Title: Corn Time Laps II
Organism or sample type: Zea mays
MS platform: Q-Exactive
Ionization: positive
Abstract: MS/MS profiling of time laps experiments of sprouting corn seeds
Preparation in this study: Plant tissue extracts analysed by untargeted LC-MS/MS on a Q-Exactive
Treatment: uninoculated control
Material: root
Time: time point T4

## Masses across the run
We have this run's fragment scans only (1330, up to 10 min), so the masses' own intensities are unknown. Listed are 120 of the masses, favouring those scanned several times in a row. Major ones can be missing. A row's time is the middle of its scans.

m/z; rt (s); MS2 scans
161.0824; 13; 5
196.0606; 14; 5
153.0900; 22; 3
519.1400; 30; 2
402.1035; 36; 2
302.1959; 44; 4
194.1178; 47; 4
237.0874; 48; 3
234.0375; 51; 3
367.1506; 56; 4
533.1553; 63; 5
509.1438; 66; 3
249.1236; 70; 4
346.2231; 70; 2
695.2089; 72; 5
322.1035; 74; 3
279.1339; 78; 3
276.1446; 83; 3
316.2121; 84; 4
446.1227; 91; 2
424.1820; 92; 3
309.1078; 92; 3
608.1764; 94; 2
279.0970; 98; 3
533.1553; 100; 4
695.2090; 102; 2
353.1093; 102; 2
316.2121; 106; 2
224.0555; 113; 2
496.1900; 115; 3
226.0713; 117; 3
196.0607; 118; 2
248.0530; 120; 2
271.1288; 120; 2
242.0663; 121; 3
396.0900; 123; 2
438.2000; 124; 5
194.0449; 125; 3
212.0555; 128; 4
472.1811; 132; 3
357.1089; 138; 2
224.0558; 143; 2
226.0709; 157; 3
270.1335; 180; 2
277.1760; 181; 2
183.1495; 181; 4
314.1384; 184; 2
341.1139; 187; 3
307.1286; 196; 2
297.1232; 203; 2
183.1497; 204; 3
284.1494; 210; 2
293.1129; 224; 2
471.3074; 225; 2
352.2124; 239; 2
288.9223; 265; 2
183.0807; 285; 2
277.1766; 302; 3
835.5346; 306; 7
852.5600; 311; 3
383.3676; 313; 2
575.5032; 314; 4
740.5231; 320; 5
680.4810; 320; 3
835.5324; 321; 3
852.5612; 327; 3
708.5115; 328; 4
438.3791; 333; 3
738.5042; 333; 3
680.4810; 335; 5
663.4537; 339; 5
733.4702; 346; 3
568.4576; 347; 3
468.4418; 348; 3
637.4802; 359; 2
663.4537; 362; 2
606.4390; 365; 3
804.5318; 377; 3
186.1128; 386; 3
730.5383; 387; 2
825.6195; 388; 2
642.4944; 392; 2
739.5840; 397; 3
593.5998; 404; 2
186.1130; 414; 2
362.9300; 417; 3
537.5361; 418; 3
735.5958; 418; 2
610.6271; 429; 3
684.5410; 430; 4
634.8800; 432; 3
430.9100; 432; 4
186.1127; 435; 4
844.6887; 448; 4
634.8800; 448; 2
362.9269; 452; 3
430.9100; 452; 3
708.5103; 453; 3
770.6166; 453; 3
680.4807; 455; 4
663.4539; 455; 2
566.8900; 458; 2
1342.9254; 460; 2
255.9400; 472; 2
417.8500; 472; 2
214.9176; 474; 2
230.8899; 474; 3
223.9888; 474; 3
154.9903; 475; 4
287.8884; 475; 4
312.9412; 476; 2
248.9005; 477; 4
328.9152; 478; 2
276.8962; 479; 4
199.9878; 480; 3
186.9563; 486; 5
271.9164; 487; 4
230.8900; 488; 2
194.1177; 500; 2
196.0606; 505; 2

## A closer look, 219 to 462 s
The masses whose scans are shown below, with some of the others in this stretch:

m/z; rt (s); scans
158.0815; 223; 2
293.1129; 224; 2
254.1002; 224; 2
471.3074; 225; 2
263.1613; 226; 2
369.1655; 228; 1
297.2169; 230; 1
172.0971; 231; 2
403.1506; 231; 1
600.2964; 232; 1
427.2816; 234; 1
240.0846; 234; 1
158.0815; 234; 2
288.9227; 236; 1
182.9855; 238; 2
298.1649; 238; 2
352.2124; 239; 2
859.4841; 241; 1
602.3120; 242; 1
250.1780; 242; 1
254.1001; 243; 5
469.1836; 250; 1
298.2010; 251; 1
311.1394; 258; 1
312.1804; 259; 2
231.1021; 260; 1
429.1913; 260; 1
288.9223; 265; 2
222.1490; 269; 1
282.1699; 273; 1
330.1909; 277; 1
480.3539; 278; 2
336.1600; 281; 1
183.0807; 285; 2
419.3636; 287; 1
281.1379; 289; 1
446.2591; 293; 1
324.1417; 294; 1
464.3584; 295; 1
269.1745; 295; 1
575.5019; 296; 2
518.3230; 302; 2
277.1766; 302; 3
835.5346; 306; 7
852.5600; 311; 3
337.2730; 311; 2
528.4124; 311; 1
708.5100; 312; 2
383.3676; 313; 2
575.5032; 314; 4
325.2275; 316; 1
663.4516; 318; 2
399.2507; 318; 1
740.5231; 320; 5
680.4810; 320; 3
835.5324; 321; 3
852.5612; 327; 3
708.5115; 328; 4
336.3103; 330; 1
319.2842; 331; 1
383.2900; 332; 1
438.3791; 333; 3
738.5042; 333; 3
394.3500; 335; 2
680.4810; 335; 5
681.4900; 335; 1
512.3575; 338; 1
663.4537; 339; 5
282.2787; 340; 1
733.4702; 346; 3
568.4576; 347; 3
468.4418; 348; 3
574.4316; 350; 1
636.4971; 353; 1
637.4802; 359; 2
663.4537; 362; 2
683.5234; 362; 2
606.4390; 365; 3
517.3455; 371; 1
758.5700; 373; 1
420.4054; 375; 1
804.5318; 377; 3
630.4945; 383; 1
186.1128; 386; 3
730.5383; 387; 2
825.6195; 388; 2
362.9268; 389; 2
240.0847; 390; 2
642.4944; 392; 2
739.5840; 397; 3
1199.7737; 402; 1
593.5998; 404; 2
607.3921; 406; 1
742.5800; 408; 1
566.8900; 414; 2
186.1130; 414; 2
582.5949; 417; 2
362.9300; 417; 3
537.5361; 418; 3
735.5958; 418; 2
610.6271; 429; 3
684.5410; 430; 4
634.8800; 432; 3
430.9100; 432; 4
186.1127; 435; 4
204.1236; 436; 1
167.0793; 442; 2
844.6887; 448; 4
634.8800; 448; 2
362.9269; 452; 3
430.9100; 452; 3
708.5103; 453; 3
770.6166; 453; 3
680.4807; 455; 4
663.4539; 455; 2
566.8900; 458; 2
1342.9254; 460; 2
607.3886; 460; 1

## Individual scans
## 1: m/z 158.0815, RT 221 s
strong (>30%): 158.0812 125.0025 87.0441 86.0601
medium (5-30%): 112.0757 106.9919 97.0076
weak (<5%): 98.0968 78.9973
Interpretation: Tentative composition C7H12NO3+. Estimated probability 0.76.
Peak assignments: m/z 86.0601 C4H8NO+ loss of C3H4O2 | m/z 87.0441 C4H7O2+ loss of C3H5NO | m/z 112.0757 C6H10NO+ loss of CH2O2 | m/z 158.0812 C7H12NO3+ precursor

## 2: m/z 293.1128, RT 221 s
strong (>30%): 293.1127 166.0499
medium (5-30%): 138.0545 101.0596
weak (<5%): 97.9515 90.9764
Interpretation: Tentative composition C14H17N2O5+. Estimated probability 0.60.
Peak assignments: m/z 101.0596 C5H9O2+ | m/z 138.0545 C7H8NO2+ | m/z 166.0499 C8H8NO3+ | m/z 293.1127 C14H17N2O5+ precursor

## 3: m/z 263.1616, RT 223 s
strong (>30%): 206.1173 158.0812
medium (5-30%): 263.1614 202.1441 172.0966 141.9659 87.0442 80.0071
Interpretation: Tentative composition C11H23N2O5+. A better scan would help confirm this. Estimated probability 0.59.
Peak assignments: m/z 87.0442 C4H7O2+ | m/z 158.0812 C7H12NO3+ | m/z 172.0966 C8H14NO3+ loss of C3H9NO2 | m/z 202.1441 C10H20NO3+ loss of CH3NO2 | m/z 263.1614 C11H23N2O5+ precursor

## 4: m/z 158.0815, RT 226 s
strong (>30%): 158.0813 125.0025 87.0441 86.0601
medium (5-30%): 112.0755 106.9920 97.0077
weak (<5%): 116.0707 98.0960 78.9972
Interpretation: Tentative composition C7H12NO3+. Estimated probability 0.76.
Peak assignments: m/z 86.0601 C4H8NO+ loss of C3H4O2 | m/z 87.0441 C4H7O2+ loss of C3H5NO | m/z 112.0755 C6H10NO+ loss of CH2O2 | m/z 158.0813 C7H12NO3+ precursor

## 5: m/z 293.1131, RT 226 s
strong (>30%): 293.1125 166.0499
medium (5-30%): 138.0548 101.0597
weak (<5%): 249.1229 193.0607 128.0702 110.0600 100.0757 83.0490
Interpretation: C14H17N2O5+ fits the precursor's mass; [M+H]+ of C14H16N2O5. Structure not assigned.
Peak assignments: m/z 83.0490 C5H7O+ | m/z 100.0757 C5H10NO+ | m/z 101.0597 C5H9O2+ | m/z 110.0600 C6H8NO+ | m/z 138.0548 C7H8NO2+ | m/z 166.0499 C8H8NO3+ | m/z 293.1125 C14H17N2O5+ precursor

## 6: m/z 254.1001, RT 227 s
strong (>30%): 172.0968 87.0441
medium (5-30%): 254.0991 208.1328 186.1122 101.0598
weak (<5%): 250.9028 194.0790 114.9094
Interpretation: [M+Na]+ of C10H17NO5; best candidate, uncertain: 2-[acetyl(2-acetyloxyethyl)amino]ethyl acetate, CC(=O)OCCN(CCOC(C)=O)C(C)=O. Estimated probability 0.65.
Peak assignments: m/z 87.0441 C4H7O2+ | m/z 101.0598 C5H9O2+ | m/z 172.0968 C8H14NO3+ loss of C2H3NaO2 | m/z 186.1122 C9H16NO3+ loss of CHNaO2 | m/z 254.0991 C10H17NNaO5+ precursor
Possible structures for C10H17NO5 [M+Na]+ (probability): 2-[acetyl(2-acetyloxyethyl)amino]ethyl acetate, CC(=O)OCCN(CCOC(C)=O)C(C)=O 0.65 | other 0.35

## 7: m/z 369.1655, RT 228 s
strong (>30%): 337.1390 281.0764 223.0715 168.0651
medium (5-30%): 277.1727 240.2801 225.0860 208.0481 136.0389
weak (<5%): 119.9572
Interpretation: C17H25N2O7+; most likely C17H24N2O7 as [M+H]+. No structure assigned. Estimated probability 0.78.
Peak assignments: m/z 136.0389 C7H6NO2+ | m/z 168.0651 C8H10NO3+ | m/z 223.0715 C10H11N2O4+ | m/z 281.0764 C12H13N2O6+ loss of C5H12O | m/z 337.1390 C16H21N2O6+ loss of CH4O

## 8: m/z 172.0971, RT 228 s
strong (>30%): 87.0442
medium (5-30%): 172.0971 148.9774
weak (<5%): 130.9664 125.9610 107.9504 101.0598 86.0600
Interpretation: The ion is C8H14NO3+. A better scan would help confirm this. Estimated probability 0.97.
Peak assignments: m/z 87.0442 C4H7O2+ loss of C4H7NO | m/z 172.0971 C8H14NO3+ precursor

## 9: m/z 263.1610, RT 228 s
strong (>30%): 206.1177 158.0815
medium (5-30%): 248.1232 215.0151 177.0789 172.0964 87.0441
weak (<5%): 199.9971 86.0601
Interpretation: Tentative composition C11H23N2O5+. A better scan would help confirm this. Estimated probability 0.76.
Peak assignments: m/z 86.0601 C4H8NO+ | m/z 87.0441 C4H7O2+ | m/z 158.0815 C7H12NO3+ | m/z 172.0964 C8H14NO3+ loss of C3H9NO2

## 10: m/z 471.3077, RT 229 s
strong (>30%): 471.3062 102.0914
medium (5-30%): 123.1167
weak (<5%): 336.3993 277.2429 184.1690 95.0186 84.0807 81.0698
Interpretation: C24H43N2O7+; most likely C24H42N2O7 as [M+H]+. No structure assigned. Estimated probability 0.79.
Peak assignments: m/z 84.0807 C5H10N+ | m/z 102.0914 C5H12NO+ | m/z 123.1167 C9H15+ | m/z 471.3062 C24H43N2O7+ precursor

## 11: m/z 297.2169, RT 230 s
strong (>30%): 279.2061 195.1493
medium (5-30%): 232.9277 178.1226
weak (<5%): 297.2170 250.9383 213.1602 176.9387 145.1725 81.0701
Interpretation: C16H29N2O3+; most likely C16H28N2O3 as [M+H]+. No structure assigned. Estimated probability 0.76.
Peak assignments: m/z 178.1226 C11H16NO+ | m/z 195.1493 C11H19N2O+ | m/z 279.2061 C16H27N2O2+ loss of H2O | m/z 297.2170 C16H29N2O3+ precursor

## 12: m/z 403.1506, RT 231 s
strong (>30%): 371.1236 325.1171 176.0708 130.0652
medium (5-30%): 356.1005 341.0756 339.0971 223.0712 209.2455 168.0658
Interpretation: Ranked ion formulas (unconfirmed): C20H23N2O7+, score 0.74. The first would be C20H22N2O7 as [M+H]+. If C20H23N2O7+: assigned ions: 371.1236 C19H19N2O6+, 341.0756 C17H13N2O6+, 339.0971 C18H15N2O5+, 325.1171 C18H17N2O4+, 223.0712 C10H11N2O4+, 176.0708 C10H10NO2+, 168.0658 C8H10NO3+, 130.0652 C9H8N+. Precursor loses CH4O to 371.1236.

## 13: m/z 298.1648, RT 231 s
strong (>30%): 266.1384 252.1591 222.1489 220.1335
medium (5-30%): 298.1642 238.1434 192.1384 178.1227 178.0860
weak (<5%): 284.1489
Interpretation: C15H24NO5+; most likely C15H23NO5 as [M+H]+. No structure assigned. Estimated probability 0.96.
Peak assignments: m/z 178.0860 C10H12NO2+ | m/z 178.1227 C11H16NO+ | m/z 192.1384 C12H18NO+ | m/z 220.1335 C13H18NO2+ loss of C2H6O3 | m/z 222.1489 C13H20NO2+ loss of C2H4O3 | m/z 238.1434 C13H20NO3+ loss of C2H4O2 | m/z 252.1591 C14H22NO3+ loss of CH2O2 | m/z 266.1384 C14H20NO4+ loss of CH4O | m/z 298.1642 C15H24NO5+ precursor

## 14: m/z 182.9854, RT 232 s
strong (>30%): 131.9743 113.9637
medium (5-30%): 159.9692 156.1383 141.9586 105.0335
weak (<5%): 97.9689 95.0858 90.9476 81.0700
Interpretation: Reads as inorganic or metal-containing ion. Estimated probability 0.80.

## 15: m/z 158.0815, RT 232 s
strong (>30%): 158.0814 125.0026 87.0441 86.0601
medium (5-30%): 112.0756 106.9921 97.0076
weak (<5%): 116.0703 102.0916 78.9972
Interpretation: Tentative composition C7H12NO3+. Estimated probability 0.76.
Peak assignments: m/z 86.0601 C4H8NO+ loss of C3H4O2 | m/z 87.0441 C4H7O2+ loss of C3H5NO | m/z 112.0756 C6H10NO+ loss of CH2O2 | m/z 158.0814 C7H12NO3+ precursor

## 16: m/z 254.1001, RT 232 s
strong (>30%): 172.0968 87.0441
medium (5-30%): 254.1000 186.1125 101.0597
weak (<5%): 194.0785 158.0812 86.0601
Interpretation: [M+Na]+ of C10H17NO5; best candidate, uncertain: 2-[acetyl(2-acetyloxyethyl)amino]ethyl acetate, CC(=O)OCCN(CCOC(C)=O)C(C)=O. Estimated probability 0.65.
Peak assignments: m/z 87.0441 C4H7O2+ | m/z 101.0597 C5H9O2+ | m/z 172.0968 C8H14NO3+ loss of C2H3NaO2 | m/z 186.1125 C9H16NO3+ loss of CHNaO2 | m/z 254.1000 C10H17NNaO5+ precursor
Possible structures for C10H17NO5 [M+Na]+ (probability): 2-[acetyl(2-acetyloxyethyl)amino]ethyl acetate, CC(=O)OCCN(CCOC(C)=O)C(C)=O 0.65 | other 0.35

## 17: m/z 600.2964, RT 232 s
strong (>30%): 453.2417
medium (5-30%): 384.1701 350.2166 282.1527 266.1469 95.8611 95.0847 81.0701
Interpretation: Tentative composition C28H46N3O9S+. A better scan would help confirm this. Estimated probability 0.64.
Peak assignments: m/z 81.0701 C6H9+ | m/z 95.0847 C7H11+ | m/z 282.1527 C15H24NO2S+ | m/z 350.2166 C16H32NO7+ | m/z 384.1701 C15H30NO8S+ | m/z 453.2417 C23H37N2O5S+

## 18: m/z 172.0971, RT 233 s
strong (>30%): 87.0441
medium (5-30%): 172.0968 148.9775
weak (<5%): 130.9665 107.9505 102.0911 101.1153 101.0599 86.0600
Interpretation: The ion is C8H14NO3+. A better scan would help confirm this. Estimated probability 0.97.
Peak assignments: m/z 87.0441 C4H7O2+ loss of C4H7NO | m/z 172.0968 C8H14NO3+ precursor

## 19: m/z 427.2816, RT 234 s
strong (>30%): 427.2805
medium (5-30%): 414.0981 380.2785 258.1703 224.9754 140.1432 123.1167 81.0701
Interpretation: Tentative composition C22H39N2O6+. A better scan would help confirm this. Estimated probability 0.71.
Peak assignments: m/z 81.0701 C6H9+ | m/z 123.1167 C9H15+ | m/z 140.1432 C9H18N+ | m/z 258.1703 C13H24NO4+ | m/z 427.2805 C22H39N2O6+ precursor

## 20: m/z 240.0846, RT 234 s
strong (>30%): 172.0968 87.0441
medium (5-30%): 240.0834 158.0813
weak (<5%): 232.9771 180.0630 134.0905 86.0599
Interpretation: C9H15NNaO5+; most likely C9H15NO5 as [M+Na]+. No structure assigned. This ion alone may not settle the call. Estimated probability 0.88.
Peak assignments: m/z 86.0599 C4H8NO+ | m/z 87.0441 C4H7O2+ | m/z 158.0813 C7H12NO3+ loss of C2H3NaO2 | m/z 172.0968 C8H14NO3+ loss of CHNaO2 | m/z 240.0834 C9H15NNaO5+ precursor

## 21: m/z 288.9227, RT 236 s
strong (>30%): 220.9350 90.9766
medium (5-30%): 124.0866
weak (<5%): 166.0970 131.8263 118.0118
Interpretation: Reads as inorganic or metal-containing ion. Estimated probability 0.80.

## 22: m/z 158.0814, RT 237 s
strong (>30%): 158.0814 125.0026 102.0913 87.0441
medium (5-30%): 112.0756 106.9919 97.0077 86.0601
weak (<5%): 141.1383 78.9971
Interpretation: Tentative composition C7H12NO3+. Estimated probability 0.76.
Peak assignments: m/z 86.0601 C4H8NO+ loss of C3H4O2 | m/z 87.0441 C4H7O2+ loss of C3H5NO | m/z 102.0913 C5H12NO+ loss of C2O2 | m/z 112.0756 C6H10NO+ loss of CH2O2 | m/z 158.0814 C7H12NO3+ precursor

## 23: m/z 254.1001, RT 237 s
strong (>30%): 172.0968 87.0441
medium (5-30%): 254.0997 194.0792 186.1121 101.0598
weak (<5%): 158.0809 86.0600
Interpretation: [M+Na]+ of C10H17NO5; best candidate, uncertain: 2-[acetyl(2-acetyloxyethyl)amino]ethyl acetate, CC(=O)OCCN(CCOC(C)=O)C(C)=O. Estimated probability 0.65.
Peak assignments: m/z 87.0441 C4H7O2+ | m/z 101.0598 C5H9O2+ | m/z 172.0968 C8H14NO3+ loss of C2H3NaO2 | m/z 186.1121 C9H16NO3+ loss of CHNaO2 | m/z 194.0792 C8H13NNaO3+ loss of C2H4O2 | m/z 254.0997 C10H17NNaO5+ precursor
Possible structures for C10H17NO5 [M+Na]+ (probability): 2-[acetyl(2-acetyloxyethyl)amino]ethyl acetate, CC(=O)OCCN(CCOC(C)=O)C(C)=O 0.65 | other 0.35

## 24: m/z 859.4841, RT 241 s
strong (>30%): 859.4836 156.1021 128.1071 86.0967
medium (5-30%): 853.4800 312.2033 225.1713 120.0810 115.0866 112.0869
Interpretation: Tentatively Malpinin A, CC=C(NC(=O)C(Cc1ccccc1)NC(=O)C(CC(C)C)NC(=O)C(CCCNC(=N)N)NC(=O)C(CC(C)C)NC(C)=O)C(=O)NC(Cc1c[nH]c2ccccc12)C(=O)O or a related isomer (C44H62N10O8, [M+H]+). Estimated probability 0.51.
Peak assignments: m/z 86.0967 C5H12N+ | m/z 112.0869 C5H10N3+ | m/z 115.0866 C5H11N2O+ | m/z 120.0810 C8H10N+ | m/z 128.1071 C7H14NO+ | m/z 156.1021 C8H14NO2+ | m/z 225.1713 C11H21N4O+ | m/z 312.2033 C14H26N5O3+ | m/z 859.4836 C44H63N10O8+ precursor
Possible structures for C44H62N10O8 [M+H]+ (probability): Malpinin A, CC=C(NC(=O)C(Cc1ccccc1)NC(=O)C(CC(C)C)NC(=O)C(CCCNC(=N)N)NC(=O)C(CC(C)C)NC(C)=O)C(=O)NC(Cc1c[nH]c2ccccc12)C(=O)O 0.39 | other 0.61

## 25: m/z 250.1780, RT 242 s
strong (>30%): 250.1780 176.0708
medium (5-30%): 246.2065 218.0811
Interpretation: The ion is C13H25NNaO2+. This ion alone may not settle the call.

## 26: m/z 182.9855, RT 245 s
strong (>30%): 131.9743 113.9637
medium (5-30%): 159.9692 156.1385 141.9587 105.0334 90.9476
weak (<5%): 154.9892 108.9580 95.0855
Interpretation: Reads as inorganic or metal-containing ion. Estimated probability 0.80.

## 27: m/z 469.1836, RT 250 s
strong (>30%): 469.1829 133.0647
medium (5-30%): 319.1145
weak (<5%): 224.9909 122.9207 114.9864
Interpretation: The ion is C24H30NaO8+. Estimated probability 0.95.
Peak assignments: m/z 133.0647 C9H9O+ | m/z 319.1145 C15H20NaO6+ | m/z 469.1829 C24H30NaO8+ precursor

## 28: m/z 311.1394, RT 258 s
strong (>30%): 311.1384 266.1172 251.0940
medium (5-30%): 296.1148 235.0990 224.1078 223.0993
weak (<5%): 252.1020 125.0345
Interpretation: C18H19N2O3+; most likely C18H18N2O3 as [M+H]+. No structure assigned. Estimated probability 0.93.
Peak assignments: m/z 223.0993 C15H13NO+• | m/z 224.1078 C15H14NO+ loss of C3H5NO2 | m/z 251.0940 C16H13NO2+• | m/z 266.1172 C17H16NO2+ loss of CH3NO | m/z 311.1384 C18H19N2O3+ precursor

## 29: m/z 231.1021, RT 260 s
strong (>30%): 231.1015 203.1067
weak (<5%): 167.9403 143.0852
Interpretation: The ion is C14H15O3+. Estimated probability 0.91.
Peak assignments: m/z 203.1067 C13H15O2+ loss of CO | m/z 231.1015 C14H15O3+ precursor

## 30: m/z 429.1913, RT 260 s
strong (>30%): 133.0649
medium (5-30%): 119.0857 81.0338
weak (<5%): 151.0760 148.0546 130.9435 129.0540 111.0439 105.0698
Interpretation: Tentative composition C24H29O7+. Estimated probability 0.88.
Peak assignments: m/z 81.0338 C5H5O+ | m/z 119.0857 C9H11+ | m/z 133.0649 C9H9O+

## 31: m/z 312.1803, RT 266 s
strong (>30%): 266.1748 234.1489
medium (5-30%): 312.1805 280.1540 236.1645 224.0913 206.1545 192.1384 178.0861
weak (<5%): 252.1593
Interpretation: C16H26NO5+; most likely C16H25NO5 as [M+H]+. No structure assigned. Estimated probability 0.91.
Peak assignments: m/z 178.0861 C10H12NO2+ | m/z 192.1384 C12H18NO+ | m/z 206.1545 C13H20NO+ | m/z 224.0913 C11H14NO4+ loss of C5H12O | m/z 234.1489 C14H20NO2+ loss of C2H6O3 | m/z 236.1645 C14H22NO2+ loss of C2H4O3 | m/z 252.1593 C14H22NO3+ loss of C2H4O2 | m/z 266.1748 C15H24NO3+ loss of CH2O2 | m/z 280.1540 C15H22NO4+ loss of CH4O | m/z 312.1805 C16H26NO5+ precursor

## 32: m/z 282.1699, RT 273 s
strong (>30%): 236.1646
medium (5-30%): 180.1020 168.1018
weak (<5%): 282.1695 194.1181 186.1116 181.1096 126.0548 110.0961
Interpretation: C15H24NO4+; most likely C15H23NO4 as [M+H]+. No structure assigned. Estimated probability 0.99.
Peak assignments: m/z 168.1018 C9H14NO2+ | m/z 180.1020 C10H14NO2+ | m/z 236.1646 C14H22NO2+ loss of CH2O2 | m/z 282.1695 C15H24NO4+ precursor
Possible structures for C15H23NO4 [M+H]+ (probability): CC(C)CC(C(=O)O)N1C(=O)CC2(CCCCC2)C1=O 0.08 | CCC1CC2C(=O)N(C(CC(C)C)C(=O)O)C(=O)C2C1 0.04 | other 0.88

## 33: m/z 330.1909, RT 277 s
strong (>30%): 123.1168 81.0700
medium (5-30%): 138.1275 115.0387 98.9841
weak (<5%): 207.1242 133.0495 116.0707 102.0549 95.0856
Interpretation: C16H28NO6+; most likely C16H27NO6 as [M+H]+. No structure assigned. Estimated probability 0.97.
Peak assignments: m/z 81.0700 C6H9+ | m/z 102.0549 C4H8NO2+ | m/z 115.0387 C5H7O3+ | m/z 116.0707 C5H10NO2+ | m/z 123.1168 C9H15+ | m/z 138.1275 C9H16N+

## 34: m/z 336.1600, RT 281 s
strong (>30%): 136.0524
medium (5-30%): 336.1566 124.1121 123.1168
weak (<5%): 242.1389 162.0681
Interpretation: The ion is best explained as C21H22NO3+.
Peak assignments: m/z 123.1168 C9H15+ | m/z 124.1121 C8H14N+ | m/z 136.0524 C8H8O2+• | m/z 336.1566 C21H22NO3+ precursor

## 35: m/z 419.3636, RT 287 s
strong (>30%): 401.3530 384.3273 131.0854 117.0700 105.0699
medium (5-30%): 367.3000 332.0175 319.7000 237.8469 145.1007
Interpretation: C26H47N2O2+; most likely C26H46N2O2 as [M+H]+. No structure assigned. Estimated probability 0.83.
Peak assignments: m/z 105.0699 C8H9+ | m/z 117.0700 C9H9+ | m/z 131.0854 C10H11+ | m/z 145.1007 C11H13+ | m/z 384.3273 C26H42NO+ loss of H2O + NH3 | m/z 401.3530 C26H45N2O+ loss of H2O

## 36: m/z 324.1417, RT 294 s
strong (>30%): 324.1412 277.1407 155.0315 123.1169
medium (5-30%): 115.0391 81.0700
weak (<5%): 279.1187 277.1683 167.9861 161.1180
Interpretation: C14H23NNaO6+; most likely C14H23NO6 as [M+Na]+. No structure assigned. Estimated probability 0.96.
Peak assignments: m/z 81.0700 C6H9+ | m/z 115.0391 C5H7O3+ | m/z 123.1169 C9H15+ | m/z 155.0315 C5H8NaO4+ | m/z 324.1412 C14H23NNaO6+ precursor

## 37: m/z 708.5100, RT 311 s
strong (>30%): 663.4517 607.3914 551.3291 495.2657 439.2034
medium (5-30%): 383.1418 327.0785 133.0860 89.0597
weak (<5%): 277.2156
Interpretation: Precursor loses C2H7N to 663.4517. Low-mass fragments fit 133.0860 C6H13O3+, 89.0597 C4H9O2+.

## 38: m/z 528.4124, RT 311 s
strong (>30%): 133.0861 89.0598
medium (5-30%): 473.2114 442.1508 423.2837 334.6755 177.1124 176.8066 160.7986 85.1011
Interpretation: C26H58NO9+; most likely C26H54O9 as [M+NH4]+. No structure assigned. Estimated probability 0.94. Class: Organooxygen compounds.
Peak assignments: m/z 85.1011 C6H13+ | m/z 89.0598 C4H9O2+ | m/z 133.0861 C6H13O3+ | m/z 177.1124 C8H17O4+
Possible structures for C26H54O9 [M+NH4]+ (probability): CCCCCCCCCCOCCOCCOCCOCCOCCOCCOCCOCCO 0.47 | CC(C)CCCCCCCOCCOCCOCCOCCOCCOCCOCCOCCO 0.08 | CCCCCC(CCC)COCCOCCOCCOCCOCCOCCOCCOCCO 0.04 | other 0.41

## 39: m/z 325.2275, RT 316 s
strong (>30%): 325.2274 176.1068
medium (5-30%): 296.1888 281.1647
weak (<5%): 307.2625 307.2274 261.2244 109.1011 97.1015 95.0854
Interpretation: The ion is C21H29N2O+. Estimated probability 1.00.
Peak assignments: m/z 95.0854 C7H11+ | m/z 97.1015 C7H13+ | m/z 109.1011 C8H13+ | m/z 176.1068 C11H14NO+ | m/z 281.1647 C18H21N2O+ loss of C3H8 | m/z 296.1888 C19H24N2O+• | m/z 325.2274 C21H29N2O+ precursor

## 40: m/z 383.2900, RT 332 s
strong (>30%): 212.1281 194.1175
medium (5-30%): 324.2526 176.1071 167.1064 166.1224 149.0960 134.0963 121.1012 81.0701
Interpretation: C21H39N2O4+; most likely C21H35NO4 as [M+NH4]+. No structure assigned. Estimated probability 0.98.
Peak assignments: m/z 81.0701 C6H9+ | m/z 121.1012 C9H13+ | m/z 134.0963 C9H12N+ | m/z 149.0960 C10H13O+ | m/z 166.1224 C10H16NO+ | m/z 167.1064 C10H15O2+ | m/z 176.1071 C11H14NO+ | m/z 194.1175 C11H16NO2+ | m/z 212.1281 C11H18NO3+ | m/z 324.2526 C19H34NO3+ loss of C2H5NO

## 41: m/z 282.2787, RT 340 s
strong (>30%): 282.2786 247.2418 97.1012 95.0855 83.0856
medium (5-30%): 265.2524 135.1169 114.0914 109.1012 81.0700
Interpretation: The ion is C18H36NO+. May be an in-source fragment. Estimated probability 1.00.
Peak assignments: m/z 81.0700 C6H9+ | m/z 83.0856 C6H11+ | m/z 95.0855 C7H11+ | m/z 97.1012 C7H13+ | m/z 109.1012 C8H13+ | m/z 114.0914 C6H12NO+ | m/z 135.1169 C10H15+ | m/z 247.2418 C18H31+ loss of H2O + NH3 | m/z 265.2524 C18H33O+ loss of NH3 | m/z 282.2786 C18H36NO+ precursor

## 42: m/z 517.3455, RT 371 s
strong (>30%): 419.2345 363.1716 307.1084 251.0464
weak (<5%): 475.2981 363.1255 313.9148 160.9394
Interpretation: C31H50O4P+; most likely C31H49O4P as [M+H]+. No structure assigned. Estimated probability 0.93.
Peak assignments: m/z 251.0464 C12H12O4P+ | m/z 307.1084 C16H20O4P+ | m/z 363.1716 C20H28O4P+ | m/z 419.2345 C24H36O4P+ loss of C7H14
Possible structures for C31H49O4P [M+H]+ (probability): CC(C)OP(=O)(Oc1ccc(C(C)(C)C)cc1C(C)(C)C)Oc1ccc(C(C)(C)C)cc1C(C)(C)C (in silico) 0.14 | CCCOP(=O)(Oc1ccc(C(C)(C)C)cc1C(C)(C)C)Oc1ccc(C(C)(C)C)cc1C(C)(C)C (in silico) 0.06 | other 0.80

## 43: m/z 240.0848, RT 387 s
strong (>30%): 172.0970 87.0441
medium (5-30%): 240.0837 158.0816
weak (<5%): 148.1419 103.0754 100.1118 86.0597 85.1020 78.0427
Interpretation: C9H15NNaO5+; most likely C9H15NO5 as [M+Na]+. No structure assigned. This ion alone may not settle the call. Estimated probability 0.89.
Peak assignments: m/z 87.0441 C4H7O2+ | m/z 158.0816 C7H12NO3+ loss of C2H3NaO2 | m/z 172.0970 C8H14NO3+ loss of CHNaO2 | m/z 240.0837 C9H15NNaO5+ precursor

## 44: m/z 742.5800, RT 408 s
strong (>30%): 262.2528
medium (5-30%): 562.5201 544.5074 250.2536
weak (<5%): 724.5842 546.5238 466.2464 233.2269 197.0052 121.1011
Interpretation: C42H80NO9+; most likely C42H79NO9 as [M+H]+. No structure assigned. Estimated probability 0.97.
Peak assignments: m/z 250.2536 C17H32N+ | m/z 262.2528 C18H32N+ | m/z 544.5074 C36H66NO2+ | m/z 562.5201 C36H68NO3+

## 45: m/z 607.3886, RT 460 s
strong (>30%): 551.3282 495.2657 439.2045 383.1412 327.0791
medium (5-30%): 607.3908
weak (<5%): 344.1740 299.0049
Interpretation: C38H56O4P+; most likely C38H55O4P as [M+H]+. No structure assigned. Estimated probability 0.86.
Peak assignments: m/z 383.1412 C22H24O4P+ | m/z 439.2045 C26H32O4P+ | m/z 495.2657 C30H40O4P+ | m/z 551.3282 C34H48O4P+ loss of C4H8 | m/z 607.3908 C38H56O4P+ precursor
Possible structures for C38H55O4P [M+H]+ (probability): CC(C)(C)c1ccc(OP(=O)(Oc2ccc(C(C)(C)C)cc2C(C)(C)C)Oc2ccc(C(C)(C)C)cc2C(C)(C)C)cc1 (in silico) 0.16 | (2-tert-butylphenyl) bis(2,4-ditert-butylphenyl) phosphate, CC(C)(C)c1ccc(OP(=O)(Oc2ccccc2C(C)(C)C)Oc2ccc(C(C)(C)C)cc2C(C)(C)C)c(C(C)(C)C)c1 0.04 | other 0.80

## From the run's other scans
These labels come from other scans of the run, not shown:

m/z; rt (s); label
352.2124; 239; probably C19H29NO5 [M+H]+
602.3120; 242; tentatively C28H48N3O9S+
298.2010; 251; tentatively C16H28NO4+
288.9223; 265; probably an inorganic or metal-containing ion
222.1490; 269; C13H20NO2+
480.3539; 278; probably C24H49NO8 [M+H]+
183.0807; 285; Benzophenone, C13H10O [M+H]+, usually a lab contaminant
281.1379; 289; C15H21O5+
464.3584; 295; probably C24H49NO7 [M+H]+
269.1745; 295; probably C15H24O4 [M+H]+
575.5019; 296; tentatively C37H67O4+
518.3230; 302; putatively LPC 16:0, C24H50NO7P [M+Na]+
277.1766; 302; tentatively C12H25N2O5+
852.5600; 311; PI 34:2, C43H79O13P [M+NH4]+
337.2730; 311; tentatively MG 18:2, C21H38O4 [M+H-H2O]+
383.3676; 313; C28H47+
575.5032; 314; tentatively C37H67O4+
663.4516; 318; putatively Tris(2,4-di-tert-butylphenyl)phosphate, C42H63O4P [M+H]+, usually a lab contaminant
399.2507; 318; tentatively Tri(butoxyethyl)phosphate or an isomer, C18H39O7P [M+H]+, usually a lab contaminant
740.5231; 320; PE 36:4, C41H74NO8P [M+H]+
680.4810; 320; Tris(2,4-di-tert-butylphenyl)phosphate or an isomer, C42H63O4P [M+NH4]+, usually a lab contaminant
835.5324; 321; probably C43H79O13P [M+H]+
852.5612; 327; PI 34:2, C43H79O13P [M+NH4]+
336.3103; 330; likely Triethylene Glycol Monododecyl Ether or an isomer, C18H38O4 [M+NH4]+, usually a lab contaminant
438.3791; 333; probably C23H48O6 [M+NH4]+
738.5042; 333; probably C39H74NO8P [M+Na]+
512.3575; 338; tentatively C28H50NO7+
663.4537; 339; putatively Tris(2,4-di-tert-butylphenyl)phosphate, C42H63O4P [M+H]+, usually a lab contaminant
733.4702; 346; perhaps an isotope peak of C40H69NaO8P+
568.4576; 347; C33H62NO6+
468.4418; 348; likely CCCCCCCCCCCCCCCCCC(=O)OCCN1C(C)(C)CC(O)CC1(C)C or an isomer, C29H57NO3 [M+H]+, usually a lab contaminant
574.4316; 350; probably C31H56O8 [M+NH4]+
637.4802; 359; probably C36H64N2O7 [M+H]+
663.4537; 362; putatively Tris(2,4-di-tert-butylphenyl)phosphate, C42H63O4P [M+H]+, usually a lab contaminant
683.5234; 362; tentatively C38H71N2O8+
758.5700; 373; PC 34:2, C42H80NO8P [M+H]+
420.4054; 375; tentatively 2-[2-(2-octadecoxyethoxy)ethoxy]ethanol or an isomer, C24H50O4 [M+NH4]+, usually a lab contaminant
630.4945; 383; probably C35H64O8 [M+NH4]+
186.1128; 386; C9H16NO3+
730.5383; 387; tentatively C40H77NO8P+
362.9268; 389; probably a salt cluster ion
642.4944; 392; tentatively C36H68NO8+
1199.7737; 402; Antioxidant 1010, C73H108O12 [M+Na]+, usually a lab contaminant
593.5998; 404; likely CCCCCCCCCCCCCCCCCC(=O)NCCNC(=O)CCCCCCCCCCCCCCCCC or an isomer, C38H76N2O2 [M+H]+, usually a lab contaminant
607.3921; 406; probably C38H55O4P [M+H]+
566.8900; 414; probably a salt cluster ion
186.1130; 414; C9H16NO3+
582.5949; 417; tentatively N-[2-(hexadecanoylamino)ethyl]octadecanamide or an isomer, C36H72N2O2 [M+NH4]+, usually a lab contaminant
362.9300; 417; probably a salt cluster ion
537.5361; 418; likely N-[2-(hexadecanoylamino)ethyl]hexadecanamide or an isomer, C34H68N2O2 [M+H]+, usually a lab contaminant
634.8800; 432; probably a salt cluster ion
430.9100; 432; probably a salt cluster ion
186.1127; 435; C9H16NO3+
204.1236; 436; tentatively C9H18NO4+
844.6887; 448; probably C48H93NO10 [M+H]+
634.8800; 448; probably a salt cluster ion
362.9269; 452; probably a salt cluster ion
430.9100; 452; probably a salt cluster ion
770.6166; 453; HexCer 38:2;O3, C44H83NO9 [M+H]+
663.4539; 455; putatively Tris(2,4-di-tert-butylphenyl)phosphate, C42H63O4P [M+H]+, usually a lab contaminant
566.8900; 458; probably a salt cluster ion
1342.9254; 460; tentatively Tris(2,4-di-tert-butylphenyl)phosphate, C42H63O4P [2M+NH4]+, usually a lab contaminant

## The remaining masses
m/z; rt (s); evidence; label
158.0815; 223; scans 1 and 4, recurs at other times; tentatively C7H12NO3+ (perhaps background, or a peak's tail)
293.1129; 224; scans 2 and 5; probably C14H16N2O5 [M+H]+
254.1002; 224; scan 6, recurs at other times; tentatively 2-[acetyl(2-acetyloxyethyl)amino]ethyl acetate, C10H17NO5 [M+Na]+, usually a lab contaminant (perhaps background, or a peak's tail)
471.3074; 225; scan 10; probably C24H42N2O7 [M+H]+
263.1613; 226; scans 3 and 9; tentatively C11H23N2O5+
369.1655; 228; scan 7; probably C17H24N2O7 [M+H]+
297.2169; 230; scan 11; probably C16H28N2O3 [M+H]+
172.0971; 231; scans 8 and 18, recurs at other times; probably C8H14NO3+ (perhaps background, or a peak's tail)
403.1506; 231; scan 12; not assigned
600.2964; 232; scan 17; tentatively C28H46N3O9S+
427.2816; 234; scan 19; tentatively C22H39N2O6+
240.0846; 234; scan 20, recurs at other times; probably C9H15NO5 [M+Na]+ (perhaps background, or a peak's tail)
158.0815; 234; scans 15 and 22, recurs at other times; tentatively C7H12NO3+ (perhaps background, or a peak's tail)
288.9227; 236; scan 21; probably an inorganic or metal-containing ion
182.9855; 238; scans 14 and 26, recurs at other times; probably an inorganic or metal-containing ion (perhaps background, or a peak's tail)
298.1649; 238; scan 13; probably C15H23NO5 [M+H]+
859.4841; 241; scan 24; tentatively Malpinin A or an isomer, C44H62N10O8 [M+H]+
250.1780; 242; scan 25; probably C13H25NNaO2+
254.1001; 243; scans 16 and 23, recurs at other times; tentatively 2-[acetyl(2-acetyloxyethyl)amino]ethyl acetate, C10H17NO5 [M+Na]+, usually a lab contaminant (perhaps background, or a peak's tail)
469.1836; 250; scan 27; C24H30NaO8+
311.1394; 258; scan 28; probably C18H18N2O3 [M+H]+
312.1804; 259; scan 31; probably C16H25NO5 [M+H]+
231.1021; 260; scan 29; C14H15O3+
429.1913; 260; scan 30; tentatively C24H29O7+
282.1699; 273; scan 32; probably C15H23NO4 [M+H]+
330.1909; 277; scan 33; probably C16H27NO6 [M+H]+
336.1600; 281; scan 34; C21H22NO3+
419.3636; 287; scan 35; probably C26H46N2O2 [M+H]+
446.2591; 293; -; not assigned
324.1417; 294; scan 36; probably C14H23NO6 [M+Na]+
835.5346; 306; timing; probably [M+H]+ of the molecule that gives 852.5600 (PI 34:2)
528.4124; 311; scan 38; probably C26H54O9 [M+NH4]+
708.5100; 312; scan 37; not assigned
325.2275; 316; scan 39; C21H29N2O+
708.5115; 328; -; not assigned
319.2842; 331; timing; probably [M+H]+ of the molecule that gives 336.3103 (likely Triethylene Glycol Monododecyl Ether or an isomer), usually a lab contaminant
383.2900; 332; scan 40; probably C21H35NO4 [M+NH4]+
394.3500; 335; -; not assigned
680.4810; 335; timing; probably [M+NH4]+ of the molecule that gives 663.4537 (putatively Tris(2,4-di-tert-butylphenyl)phosphate), usually a lab contaminant
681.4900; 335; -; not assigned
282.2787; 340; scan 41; C18H36NO+
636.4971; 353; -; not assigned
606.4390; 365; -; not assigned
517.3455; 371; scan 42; probably C31H49O4P [M+H]+
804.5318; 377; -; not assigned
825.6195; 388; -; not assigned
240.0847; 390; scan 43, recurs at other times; probably C9H15NO5 [M+Na]+ (perhaps background, or a peak's tail)
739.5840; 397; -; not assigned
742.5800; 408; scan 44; probably C42H79NO9 [M+H]+
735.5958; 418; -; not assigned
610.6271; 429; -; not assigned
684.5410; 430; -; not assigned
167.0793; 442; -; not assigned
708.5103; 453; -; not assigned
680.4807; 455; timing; probably [M+NH4]+ of the molecule that gives 663.4539 (putatively Tris(2,4-di-tert-butylphenyl)phosphate), usually a lab contaminant
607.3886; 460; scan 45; probably C38H55O4P [M+H]+

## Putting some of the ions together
- At 311 s, 2 masses probably come from one molecule, PI 34:2 (C43H79O13P): 852.5600 [M+NH4]+ and 835.5346 [M+H]+.
- At 330 s, 2 masses probably come from one molecule, likely Triethylene Glycol Monododecyl Ether or an isomer (C18H38O4), usually a lab contaminant: 336.3103 [M+NH4]+ and 319.2842 [M+H]+.
- At 339 s, 2 masses probably come from one molecule, putatively Tris(2,4-di-tert-butylphenyl)phosphate (C42H63O4P), usually a lab contaminant: 663.4537 [M+H]+ and 680.4810 [M+NH4]+.
- At 455 s, 2 masses probably come from one molecule, putatively Tris(2,4-di-tert-butylphenyl)phosphate (C42H63O4P), usually a lab contaminant: 663.4539 [M+H]+ and 680.4807 [M+NH4]+.